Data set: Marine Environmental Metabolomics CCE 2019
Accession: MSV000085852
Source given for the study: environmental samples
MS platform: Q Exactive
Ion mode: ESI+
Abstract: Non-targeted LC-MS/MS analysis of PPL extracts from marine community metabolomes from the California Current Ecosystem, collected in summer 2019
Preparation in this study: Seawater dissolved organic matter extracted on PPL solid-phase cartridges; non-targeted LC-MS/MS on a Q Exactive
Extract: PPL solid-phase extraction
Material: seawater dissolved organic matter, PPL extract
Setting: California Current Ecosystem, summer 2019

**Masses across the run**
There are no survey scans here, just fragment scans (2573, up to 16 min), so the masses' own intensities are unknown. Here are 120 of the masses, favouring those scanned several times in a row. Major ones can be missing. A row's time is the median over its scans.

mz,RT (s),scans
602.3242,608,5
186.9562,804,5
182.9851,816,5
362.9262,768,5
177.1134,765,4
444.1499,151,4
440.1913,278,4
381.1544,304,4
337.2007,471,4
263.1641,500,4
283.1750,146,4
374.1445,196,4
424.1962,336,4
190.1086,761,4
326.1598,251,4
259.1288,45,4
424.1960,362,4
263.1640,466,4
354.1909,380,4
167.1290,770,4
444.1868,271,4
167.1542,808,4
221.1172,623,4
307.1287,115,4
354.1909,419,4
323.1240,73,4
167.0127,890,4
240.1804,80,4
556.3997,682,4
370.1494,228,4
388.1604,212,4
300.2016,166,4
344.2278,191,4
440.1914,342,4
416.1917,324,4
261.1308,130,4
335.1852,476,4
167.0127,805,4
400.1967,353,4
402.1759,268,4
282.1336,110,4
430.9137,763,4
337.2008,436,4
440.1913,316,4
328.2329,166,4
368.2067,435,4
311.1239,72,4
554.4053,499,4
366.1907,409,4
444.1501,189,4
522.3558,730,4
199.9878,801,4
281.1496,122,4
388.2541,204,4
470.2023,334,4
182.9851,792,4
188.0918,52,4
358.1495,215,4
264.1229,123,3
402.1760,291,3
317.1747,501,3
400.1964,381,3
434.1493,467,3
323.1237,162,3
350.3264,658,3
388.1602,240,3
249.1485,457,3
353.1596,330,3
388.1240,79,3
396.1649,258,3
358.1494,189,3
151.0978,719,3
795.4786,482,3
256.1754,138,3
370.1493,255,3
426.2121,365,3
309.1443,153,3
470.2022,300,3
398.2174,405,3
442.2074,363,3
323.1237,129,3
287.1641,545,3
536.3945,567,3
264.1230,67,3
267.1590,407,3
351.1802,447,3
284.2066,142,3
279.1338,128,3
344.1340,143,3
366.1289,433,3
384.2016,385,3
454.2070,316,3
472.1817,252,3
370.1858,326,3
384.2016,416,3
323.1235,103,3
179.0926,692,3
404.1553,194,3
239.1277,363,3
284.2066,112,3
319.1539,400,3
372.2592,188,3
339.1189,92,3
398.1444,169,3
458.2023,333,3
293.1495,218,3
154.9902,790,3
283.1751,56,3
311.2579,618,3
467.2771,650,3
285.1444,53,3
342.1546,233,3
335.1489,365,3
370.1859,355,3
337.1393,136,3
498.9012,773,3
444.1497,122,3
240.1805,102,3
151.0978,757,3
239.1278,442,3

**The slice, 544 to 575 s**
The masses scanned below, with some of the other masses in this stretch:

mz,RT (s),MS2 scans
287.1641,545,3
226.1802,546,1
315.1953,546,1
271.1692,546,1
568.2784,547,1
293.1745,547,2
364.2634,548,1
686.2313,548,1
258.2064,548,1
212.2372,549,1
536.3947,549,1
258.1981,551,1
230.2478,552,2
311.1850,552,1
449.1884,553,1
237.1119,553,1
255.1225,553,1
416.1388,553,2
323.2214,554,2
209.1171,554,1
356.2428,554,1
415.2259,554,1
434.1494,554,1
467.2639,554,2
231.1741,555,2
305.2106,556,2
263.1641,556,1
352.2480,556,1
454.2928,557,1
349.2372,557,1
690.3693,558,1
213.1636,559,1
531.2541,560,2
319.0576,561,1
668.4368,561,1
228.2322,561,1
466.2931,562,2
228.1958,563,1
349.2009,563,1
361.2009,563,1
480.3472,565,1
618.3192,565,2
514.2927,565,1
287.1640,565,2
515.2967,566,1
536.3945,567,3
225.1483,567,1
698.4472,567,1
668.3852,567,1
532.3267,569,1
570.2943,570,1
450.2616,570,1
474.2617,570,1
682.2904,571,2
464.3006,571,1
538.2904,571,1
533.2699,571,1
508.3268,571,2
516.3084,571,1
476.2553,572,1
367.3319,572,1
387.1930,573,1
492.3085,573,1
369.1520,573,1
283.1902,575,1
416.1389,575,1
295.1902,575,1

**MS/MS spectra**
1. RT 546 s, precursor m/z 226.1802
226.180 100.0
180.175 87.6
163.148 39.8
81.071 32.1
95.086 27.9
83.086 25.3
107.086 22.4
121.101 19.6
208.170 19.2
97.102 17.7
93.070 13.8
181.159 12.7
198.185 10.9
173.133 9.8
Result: Peaks explained: 180.175 C12H22N+, 163.148 C12H19+, 107.086 C8H11+, 95.086 C7H11+, 83.086 C6H11+, 81.071 C6H9+. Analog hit: Brassylic acid | O=C(O)CCCCCCCCCCCC(=O)O | [M+H-H2O]+ | delta -0.9840 | +HN -O. 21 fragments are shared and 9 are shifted. Ion formula C13H24NO2+. Suggests O replaced by NH (such as acid to amide). The formula is firmer than the structure.

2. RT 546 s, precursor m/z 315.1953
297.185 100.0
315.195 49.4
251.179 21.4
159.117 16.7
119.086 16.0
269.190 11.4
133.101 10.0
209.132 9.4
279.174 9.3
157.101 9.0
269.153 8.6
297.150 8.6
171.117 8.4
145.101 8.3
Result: Losses from the precursor: H2O to 297.185, CH2O2 to 269.190, CH2O2 + H2O to 251.179. Composition C20H27O3+; not identified further.

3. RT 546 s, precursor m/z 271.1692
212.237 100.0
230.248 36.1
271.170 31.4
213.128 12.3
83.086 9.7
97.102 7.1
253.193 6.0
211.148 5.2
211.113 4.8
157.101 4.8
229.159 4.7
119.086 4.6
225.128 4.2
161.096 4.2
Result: Fragment formulas: 213.128 C15H17O+, 211.148 C16H19+, 97.102 C7H13+, 83.086 C6H11+. Composition C18H23O2+; not identified further. Much of the strong signal is not assigned to this ion.

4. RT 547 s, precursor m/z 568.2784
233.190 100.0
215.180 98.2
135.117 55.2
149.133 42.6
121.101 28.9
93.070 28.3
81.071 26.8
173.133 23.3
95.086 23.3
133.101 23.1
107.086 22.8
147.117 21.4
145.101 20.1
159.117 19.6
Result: A weak lead: SQMG 16:3, C25H42O11S, [M+NH4]+. Estimated probability 0.73.

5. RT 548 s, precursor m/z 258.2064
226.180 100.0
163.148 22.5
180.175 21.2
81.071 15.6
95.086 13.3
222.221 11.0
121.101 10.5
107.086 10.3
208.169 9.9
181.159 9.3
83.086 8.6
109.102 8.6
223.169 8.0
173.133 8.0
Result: Fragment formulas: 226.180 C13H24NO2+, 180.175 C12H22N+, 163.148 C12H19+, 81.071 C6H9+. C14H28NO3+; most likely C14H27NO3 as [M+H]+. No structure assigned. Estimated probability 0.99.
Chance of each structure for C14H27NO3 [M+H]+: COC(=O)CCCCCCCCCCCC(N)=O (in silico): 9%; 14-amino-14-oxotetradecanoic acid, NC(=O)CCCCCCCCCCCCC(=O)O (in silico): 3%; something else: 88%

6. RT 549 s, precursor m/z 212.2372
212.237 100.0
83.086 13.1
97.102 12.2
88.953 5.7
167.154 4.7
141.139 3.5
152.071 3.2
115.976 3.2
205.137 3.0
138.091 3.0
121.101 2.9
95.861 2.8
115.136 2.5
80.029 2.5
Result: C14H30N+; most likely C14H29N as [M+H]+. No structure assigned.

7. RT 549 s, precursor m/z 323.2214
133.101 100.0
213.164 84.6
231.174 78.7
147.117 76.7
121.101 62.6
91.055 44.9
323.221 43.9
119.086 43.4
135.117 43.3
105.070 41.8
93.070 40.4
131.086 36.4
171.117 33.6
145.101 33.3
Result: Composition C19H31O4+; not identified further. Estimated probability 1.00.

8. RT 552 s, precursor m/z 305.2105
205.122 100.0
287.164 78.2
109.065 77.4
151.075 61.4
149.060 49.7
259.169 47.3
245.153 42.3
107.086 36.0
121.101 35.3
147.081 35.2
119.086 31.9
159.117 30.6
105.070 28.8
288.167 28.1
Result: Peaks explained: 205.122 C13H17O2+, 109.065 C7H9O+. Composition C19H29O3+; not identified further. Estimated probability 0.99.

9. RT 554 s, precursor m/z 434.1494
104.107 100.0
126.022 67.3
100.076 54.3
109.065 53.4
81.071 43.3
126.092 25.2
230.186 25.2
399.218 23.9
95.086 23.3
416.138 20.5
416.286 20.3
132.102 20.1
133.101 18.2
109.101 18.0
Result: Ion formula probably C20H30Cl2NO5+. This ion alone may not settle the call. Estimated probability 0.61.

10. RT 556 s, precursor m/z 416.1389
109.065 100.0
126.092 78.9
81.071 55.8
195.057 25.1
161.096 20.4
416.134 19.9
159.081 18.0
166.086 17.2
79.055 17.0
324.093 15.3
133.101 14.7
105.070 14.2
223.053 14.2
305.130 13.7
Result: Ion formula probably C20H28Cl2NO4+. Estimated probability 0.62.

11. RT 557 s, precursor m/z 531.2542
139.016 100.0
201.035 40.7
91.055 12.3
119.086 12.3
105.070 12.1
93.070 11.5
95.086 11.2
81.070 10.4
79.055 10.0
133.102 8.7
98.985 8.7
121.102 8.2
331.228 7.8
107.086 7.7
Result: Fragments with one fitting formula: 119.086 C9H11+, 105.070 C8H9+, 95.086 C7H11+, 93.070 C7H9+, 91.055 C7H7+.

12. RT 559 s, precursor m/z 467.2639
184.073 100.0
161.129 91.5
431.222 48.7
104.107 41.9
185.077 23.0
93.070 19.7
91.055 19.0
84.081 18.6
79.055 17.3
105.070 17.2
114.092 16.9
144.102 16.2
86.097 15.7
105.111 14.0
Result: Fragments with one fitting formula: 161.129 C7H17N2O2+, 104.107 C5H14NO+, 93.070 C7H9+, 91.055 C7H7+, 84.081 C5H10N+.

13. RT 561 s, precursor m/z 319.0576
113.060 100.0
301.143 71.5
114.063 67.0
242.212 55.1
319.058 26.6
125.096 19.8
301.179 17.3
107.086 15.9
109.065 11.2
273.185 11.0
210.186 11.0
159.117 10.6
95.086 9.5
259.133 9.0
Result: Fragments with one fitting formula: 125.096 C8H13O+, 113.060 C6H9O2+, 109.065 C7H9O+, 107.086 C8H11+, 95.086 C7H11+.

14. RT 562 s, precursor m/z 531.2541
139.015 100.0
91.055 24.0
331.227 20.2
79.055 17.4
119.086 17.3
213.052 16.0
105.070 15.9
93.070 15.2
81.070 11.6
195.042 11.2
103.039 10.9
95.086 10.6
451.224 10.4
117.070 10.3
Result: Fragments with one fitting formula: 119.086 C9H11+, 105.070 C8H9+, 93.070 C7H9+, 91.055 C7H7+, 79.055 C6H7+. Ranked ion formulas (unconfirmed): C26H44O7PS+, score 0.11.

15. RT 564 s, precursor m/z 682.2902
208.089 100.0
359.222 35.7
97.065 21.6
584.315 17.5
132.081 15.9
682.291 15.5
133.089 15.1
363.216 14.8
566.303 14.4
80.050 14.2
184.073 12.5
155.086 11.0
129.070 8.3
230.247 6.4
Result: Losses from the precursor: H3PO4 to 584.315. Fragments with one fitting formula: 155.086 C12H11+, 132.081 C9H10N+, 129.070 C10H9+, 97.065 C6H9O+, 80.050 C5H6N+.

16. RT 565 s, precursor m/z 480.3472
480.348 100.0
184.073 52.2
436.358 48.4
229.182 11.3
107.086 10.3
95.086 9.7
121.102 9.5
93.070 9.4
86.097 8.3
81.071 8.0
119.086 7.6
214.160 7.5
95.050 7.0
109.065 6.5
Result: Losses from the precursor: CO2 to 436.358. Fragments with one fitting formula: 121.102 C9H13+, 107.086 C8H11+, 95.086 C7H11+, 93.070 C7H9+, 81.071 C6H9+.

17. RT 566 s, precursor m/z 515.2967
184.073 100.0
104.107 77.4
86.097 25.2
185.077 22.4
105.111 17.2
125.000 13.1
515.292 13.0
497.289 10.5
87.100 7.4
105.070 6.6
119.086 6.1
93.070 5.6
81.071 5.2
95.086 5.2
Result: Fragments with one fitting formula: 119.086 C9H11+, 105.070 C8H9+, 104.107 C5H14NO+, 93.070 C7H9+, 86.097 C5H12N+.

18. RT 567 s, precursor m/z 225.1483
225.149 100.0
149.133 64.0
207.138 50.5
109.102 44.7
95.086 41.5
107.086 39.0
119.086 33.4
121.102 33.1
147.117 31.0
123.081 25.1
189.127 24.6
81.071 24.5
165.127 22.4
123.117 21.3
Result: Fragment formulas: 207.138 C13H19O2+, 109.102 C8H13+, 107.086 C8H11+, 95.086 C7H11+. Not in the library, but it fragments like Walleminone (C=C1CC(O)C(O)C(C)C(=O)CC2C1CC2(C)C) offset by -28.0313 = -C2H4. 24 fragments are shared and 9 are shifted. Ion C13H21O3+, neutral C13H20O3. The formula is firmer than the structure.

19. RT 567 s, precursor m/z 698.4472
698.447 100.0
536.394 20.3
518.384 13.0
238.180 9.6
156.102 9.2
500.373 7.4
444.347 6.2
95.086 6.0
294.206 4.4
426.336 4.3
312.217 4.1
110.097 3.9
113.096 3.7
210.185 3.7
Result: Losses from the precursor: C6H10O5 to 536.394, C6H12O6 to 518.384. Ion formula probably C37H64NO11+. Estimated probability 0.88.

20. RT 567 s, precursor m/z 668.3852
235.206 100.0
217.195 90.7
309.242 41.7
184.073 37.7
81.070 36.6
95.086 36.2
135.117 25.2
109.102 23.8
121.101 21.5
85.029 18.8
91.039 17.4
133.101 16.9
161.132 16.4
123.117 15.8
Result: Ranked ion formulas (unconfirmed): C31H58NO14+, score 0.83. Under C31H58NO14+: assigned product ions: 309.242 C19H33O3+, 235.206 C16H27O+, 217.195 C16H25+, 81.070 C6H9+.

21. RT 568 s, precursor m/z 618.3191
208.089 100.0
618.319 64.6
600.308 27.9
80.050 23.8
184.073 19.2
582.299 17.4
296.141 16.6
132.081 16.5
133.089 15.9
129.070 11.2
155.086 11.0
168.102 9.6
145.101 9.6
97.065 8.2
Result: Losses from the precursor: 2 H2O to 582.299. Fragments with one fitting formula: 155.086 C12H11+, 132.081 C9H10N+, 129.070 C10H9+, 97.065 C6H9O+, 80.050 C5H6N+. Ranked ion formulas (unconfirmed): C33H49NO8P+, score 0.85. Top candidate: [M+H]+ of C33H48NO8P.

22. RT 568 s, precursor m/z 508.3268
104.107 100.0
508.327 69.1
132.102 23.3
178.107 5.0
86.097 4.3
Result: Fragment formulas: 132.102 C6H14NO2+, 104.107 C5H14NO+. [M+H]+ of C28H45NO7; probably CCC=CCC=CCC=CCC=CCC=CCC(=O)OCC(O)COC(OCC[N+](C)(C)C)C(=O)[O-] or a near isomer. Estimated probability 0.71.

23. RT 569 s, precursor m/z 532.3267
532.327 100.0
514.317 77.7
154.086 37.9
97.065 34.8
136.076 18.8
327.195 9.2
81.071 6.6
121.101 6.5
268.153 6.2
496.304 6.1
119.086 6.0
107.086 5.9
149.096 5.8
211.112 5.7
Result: C30H46NO7+; most likely C30H45NO7 as [M+H]+. No structure assigned. Estimated probability 0.84.

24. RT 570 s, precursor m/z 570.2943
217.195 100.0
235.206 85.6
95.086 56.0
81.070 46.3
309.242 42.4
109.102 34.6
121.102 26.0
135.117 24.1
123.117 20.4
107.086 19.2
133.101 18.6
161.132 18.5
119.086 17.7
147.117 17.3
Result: Assigned ions: 235.206 C16H27O+, 217.195 C16H25+, 95.086 C7H11+, 81.070 C6H9+. C25H48NO11S+; most likely C25H44O11S as [M+NH4]+. No structure assigned. Estimated probability 0.86.

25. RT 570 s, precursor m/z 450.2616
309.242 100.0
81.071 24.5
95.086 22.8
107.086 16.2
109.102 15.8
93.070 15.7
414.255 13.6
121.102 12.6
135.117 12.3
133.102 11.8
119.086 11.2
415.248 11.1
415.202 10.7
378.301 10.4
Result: Level 3: LPE 16:2 | C21H40NO7P | [M+H]+. The chain is known only by its carbons and double bonds.

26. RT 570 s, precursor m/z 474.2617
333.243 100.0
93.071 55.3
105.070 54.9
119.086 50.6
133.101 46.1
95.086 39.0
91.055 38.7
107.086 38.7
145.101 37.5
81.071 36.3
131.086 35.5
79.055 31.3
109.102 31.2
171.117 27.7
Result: Assigned product ions: 333.243 C21H33O3+, 105.070 C8H9+, 93.071 C7H9+. Composition C23H41NO7P+; not identified further. Estimated probability 0.99.

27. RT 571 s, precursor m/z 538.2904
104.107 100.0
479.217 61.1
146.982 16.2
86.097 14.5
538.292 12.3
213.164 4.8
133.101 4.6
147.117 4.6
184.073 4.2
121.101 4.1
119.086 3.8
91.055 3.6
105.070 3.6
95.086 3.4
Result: Losses from the precursor: C3H9N to 479.217. A weak lead: LPC 18:4, C26H46NO7P, [M+Na]+. Estimated probability 0.58.

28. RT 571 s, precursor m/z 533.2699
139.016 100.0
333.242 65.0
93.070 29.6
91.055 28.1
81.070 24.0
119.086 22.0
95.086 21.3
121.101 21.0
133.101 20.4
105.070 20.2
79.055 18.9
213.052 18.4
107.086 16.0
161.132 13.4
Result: Fragments with one fitting formula: 119.086 C9H11+, 95.086 C7H11+, 93.070 C7H9+, 91.055 C7H7+, 81.070 C6H9+. Ranked ion formulas (unconfirmed): C26H46O7PS+, score 0.09.

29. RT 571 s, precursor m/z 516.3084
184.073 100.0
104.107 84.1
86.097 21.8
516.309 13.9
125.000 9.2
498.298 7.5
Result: Comes out with scan 27, and the two masses fit one molecule, C26H46NO7P, as [M+Na]+ there and [M+H]+ here. Fragment formulas: 184.073 C5H15NO4P+, 104.107 C5H14NO+, 86.097 C5H12N+. Fragments are those of a lysophosphatidylcholine. Mass fits LPC 18:4, C26H46NO7P, as [M+H]+.

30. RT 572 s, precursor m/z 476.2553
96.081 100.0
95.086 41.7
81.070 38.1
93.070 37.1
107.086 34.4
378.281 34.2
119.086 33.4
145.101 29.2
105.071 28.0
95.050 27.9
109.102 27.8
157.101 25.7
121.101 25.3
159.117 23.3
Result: Losses from the precursor: H3PO4 to 378.281. Fragments with one fitting formula: 107.086 C8H11+, 96.081 C6H10N+, 95.086 C7H11+, 93.070 C7H9+, 81.070 C6H9+.

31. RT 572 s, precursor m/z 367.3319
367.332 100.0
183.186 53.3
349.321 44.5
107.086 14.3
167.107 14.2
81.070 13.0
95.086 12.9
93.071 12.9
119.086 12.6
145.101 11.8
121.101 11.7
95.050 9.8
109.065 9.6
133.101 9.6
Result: Losses from the precursor: H2O to 349.321. Composition C22H43N2O2+; not identified further. A better scan would help confirm this. Estimated probability 0.96.

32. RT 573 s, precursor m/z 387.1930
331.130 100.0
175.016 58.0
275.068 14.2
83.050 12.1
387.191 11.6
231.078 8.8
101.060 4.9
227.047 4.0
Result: Losses from the precursor: C4H8 to 331.130. Assigned product ions: 331.130 C17H19N2O5+, 275.068 C13H11N2O5+, 101.060 C5H9O2+, 83.050 C5H7O+. Ion formula probably C21H27N2O5+. Estimated probability 0.75.

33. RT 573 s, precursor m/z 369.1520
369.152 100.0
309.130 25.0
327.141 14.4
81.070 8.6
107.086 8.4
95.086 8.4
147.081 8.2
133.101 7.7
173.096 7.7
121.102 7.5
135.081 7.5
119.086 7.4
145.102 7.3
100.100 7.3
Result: C16H26NaO8+; most likely C16H26O8 as [M+Na]+. No structure assigned. Estimated probability 0.86.

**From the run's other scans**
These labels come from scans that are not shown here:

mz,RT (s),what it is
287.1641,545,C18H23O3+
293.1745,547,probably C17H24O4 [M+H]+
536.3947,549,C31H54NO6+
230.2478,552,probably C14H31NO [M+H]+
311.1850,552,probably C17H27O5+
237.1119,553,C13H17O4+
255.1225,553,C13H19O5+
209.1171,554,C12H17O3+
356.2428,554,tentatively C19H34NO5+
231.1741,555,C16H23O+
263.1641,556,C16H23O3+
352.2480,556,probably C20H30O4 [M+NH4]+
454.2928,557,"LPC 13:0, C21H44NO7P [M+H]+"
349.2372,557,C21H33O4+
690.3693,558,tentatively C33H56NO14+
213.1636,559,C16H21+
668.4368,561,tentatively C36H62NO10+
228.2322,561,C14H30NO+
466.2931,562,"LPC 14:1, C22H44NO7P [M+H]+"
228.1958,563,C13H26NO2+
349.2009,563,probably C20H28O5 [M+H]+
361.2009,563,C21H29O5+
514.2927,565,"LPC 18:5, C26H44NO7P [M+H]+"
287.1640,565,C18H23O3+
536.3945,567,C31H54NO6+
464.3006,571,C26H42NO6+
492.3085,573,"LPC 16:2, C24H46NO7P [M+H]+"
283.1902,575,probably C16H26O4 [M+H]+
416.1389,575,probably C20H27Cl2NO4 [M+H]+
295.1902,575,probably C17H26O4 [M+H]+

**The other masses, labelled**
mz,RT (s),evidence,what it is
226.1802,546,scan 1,C13H24NO2+
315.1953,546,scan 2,probably C20H27O3+
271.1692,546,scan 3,probably C18H23O2+ (the spectrum may be mixed)
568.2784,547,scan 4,"tentatively SQMG 16:3, C25H42O11S [M+NH4]+"
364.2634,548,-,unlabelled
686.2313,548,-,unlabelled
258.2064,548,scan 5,probably C14H27NO3 [M+H]+
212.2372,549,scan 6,probably C14H29N [M+H]+
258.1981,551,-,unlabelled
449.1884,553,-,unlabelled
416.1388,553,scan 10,tentatively C20H28Cl2NO4+
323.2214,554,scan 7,C19H31O4+
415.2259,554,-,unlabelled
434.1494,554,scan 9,tentatively C20H30Cl2NO5+
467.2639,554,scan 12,unlabelled
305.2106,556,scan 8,C19H29O3+
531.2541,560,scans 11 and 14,unlabelled
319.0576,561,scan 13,unlabelled
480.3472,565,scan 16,unlabelled
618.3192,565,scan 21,unlabelled
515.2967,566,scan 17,unlabelled
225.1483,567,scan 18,C13H21O3+
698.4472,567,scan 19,tentatively C37H64NO11+
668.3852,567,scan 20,unlabelled
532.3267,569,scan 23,probably C30H45NO7 [M+H]+
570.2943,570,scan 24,probably C25H44O11S [M+NH4]+
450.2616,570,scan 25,"LPE 16:2, C21H40NO7P [M+H]+"
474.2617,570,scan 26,C23H41NO7P+
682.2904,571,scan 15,unlabelled
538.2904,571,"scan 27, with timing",probably [M+Na]+ of the molecule that gives 516.3084 (LPC 18:4)
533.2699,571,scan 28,unlabelled
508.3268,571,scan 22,"likely CCC=CCC=CCC=CCC=CCC=CCC(=O)OCC(O)COC(OCC[N+](C)(C)C)C(=O)[O-] or an isomer, C28H45NO7 [M+H]+"
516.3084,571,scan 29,"LPC 18:4, C26H46NO7P [M+H]+"
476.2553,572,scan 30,unlabelled
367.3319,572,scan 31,probably C22H43N2O2+
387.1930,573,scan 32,tentatively C21H27N2O5+
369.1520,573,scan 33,probably C16H26O8 [M+Na]+

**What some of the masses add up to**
- At 571 s, 2 masses probably come from one molecule, LPC 18:4 (C26H46NO7P): 516.3084 [M+H]+ and 538.2904 [M+Na]+.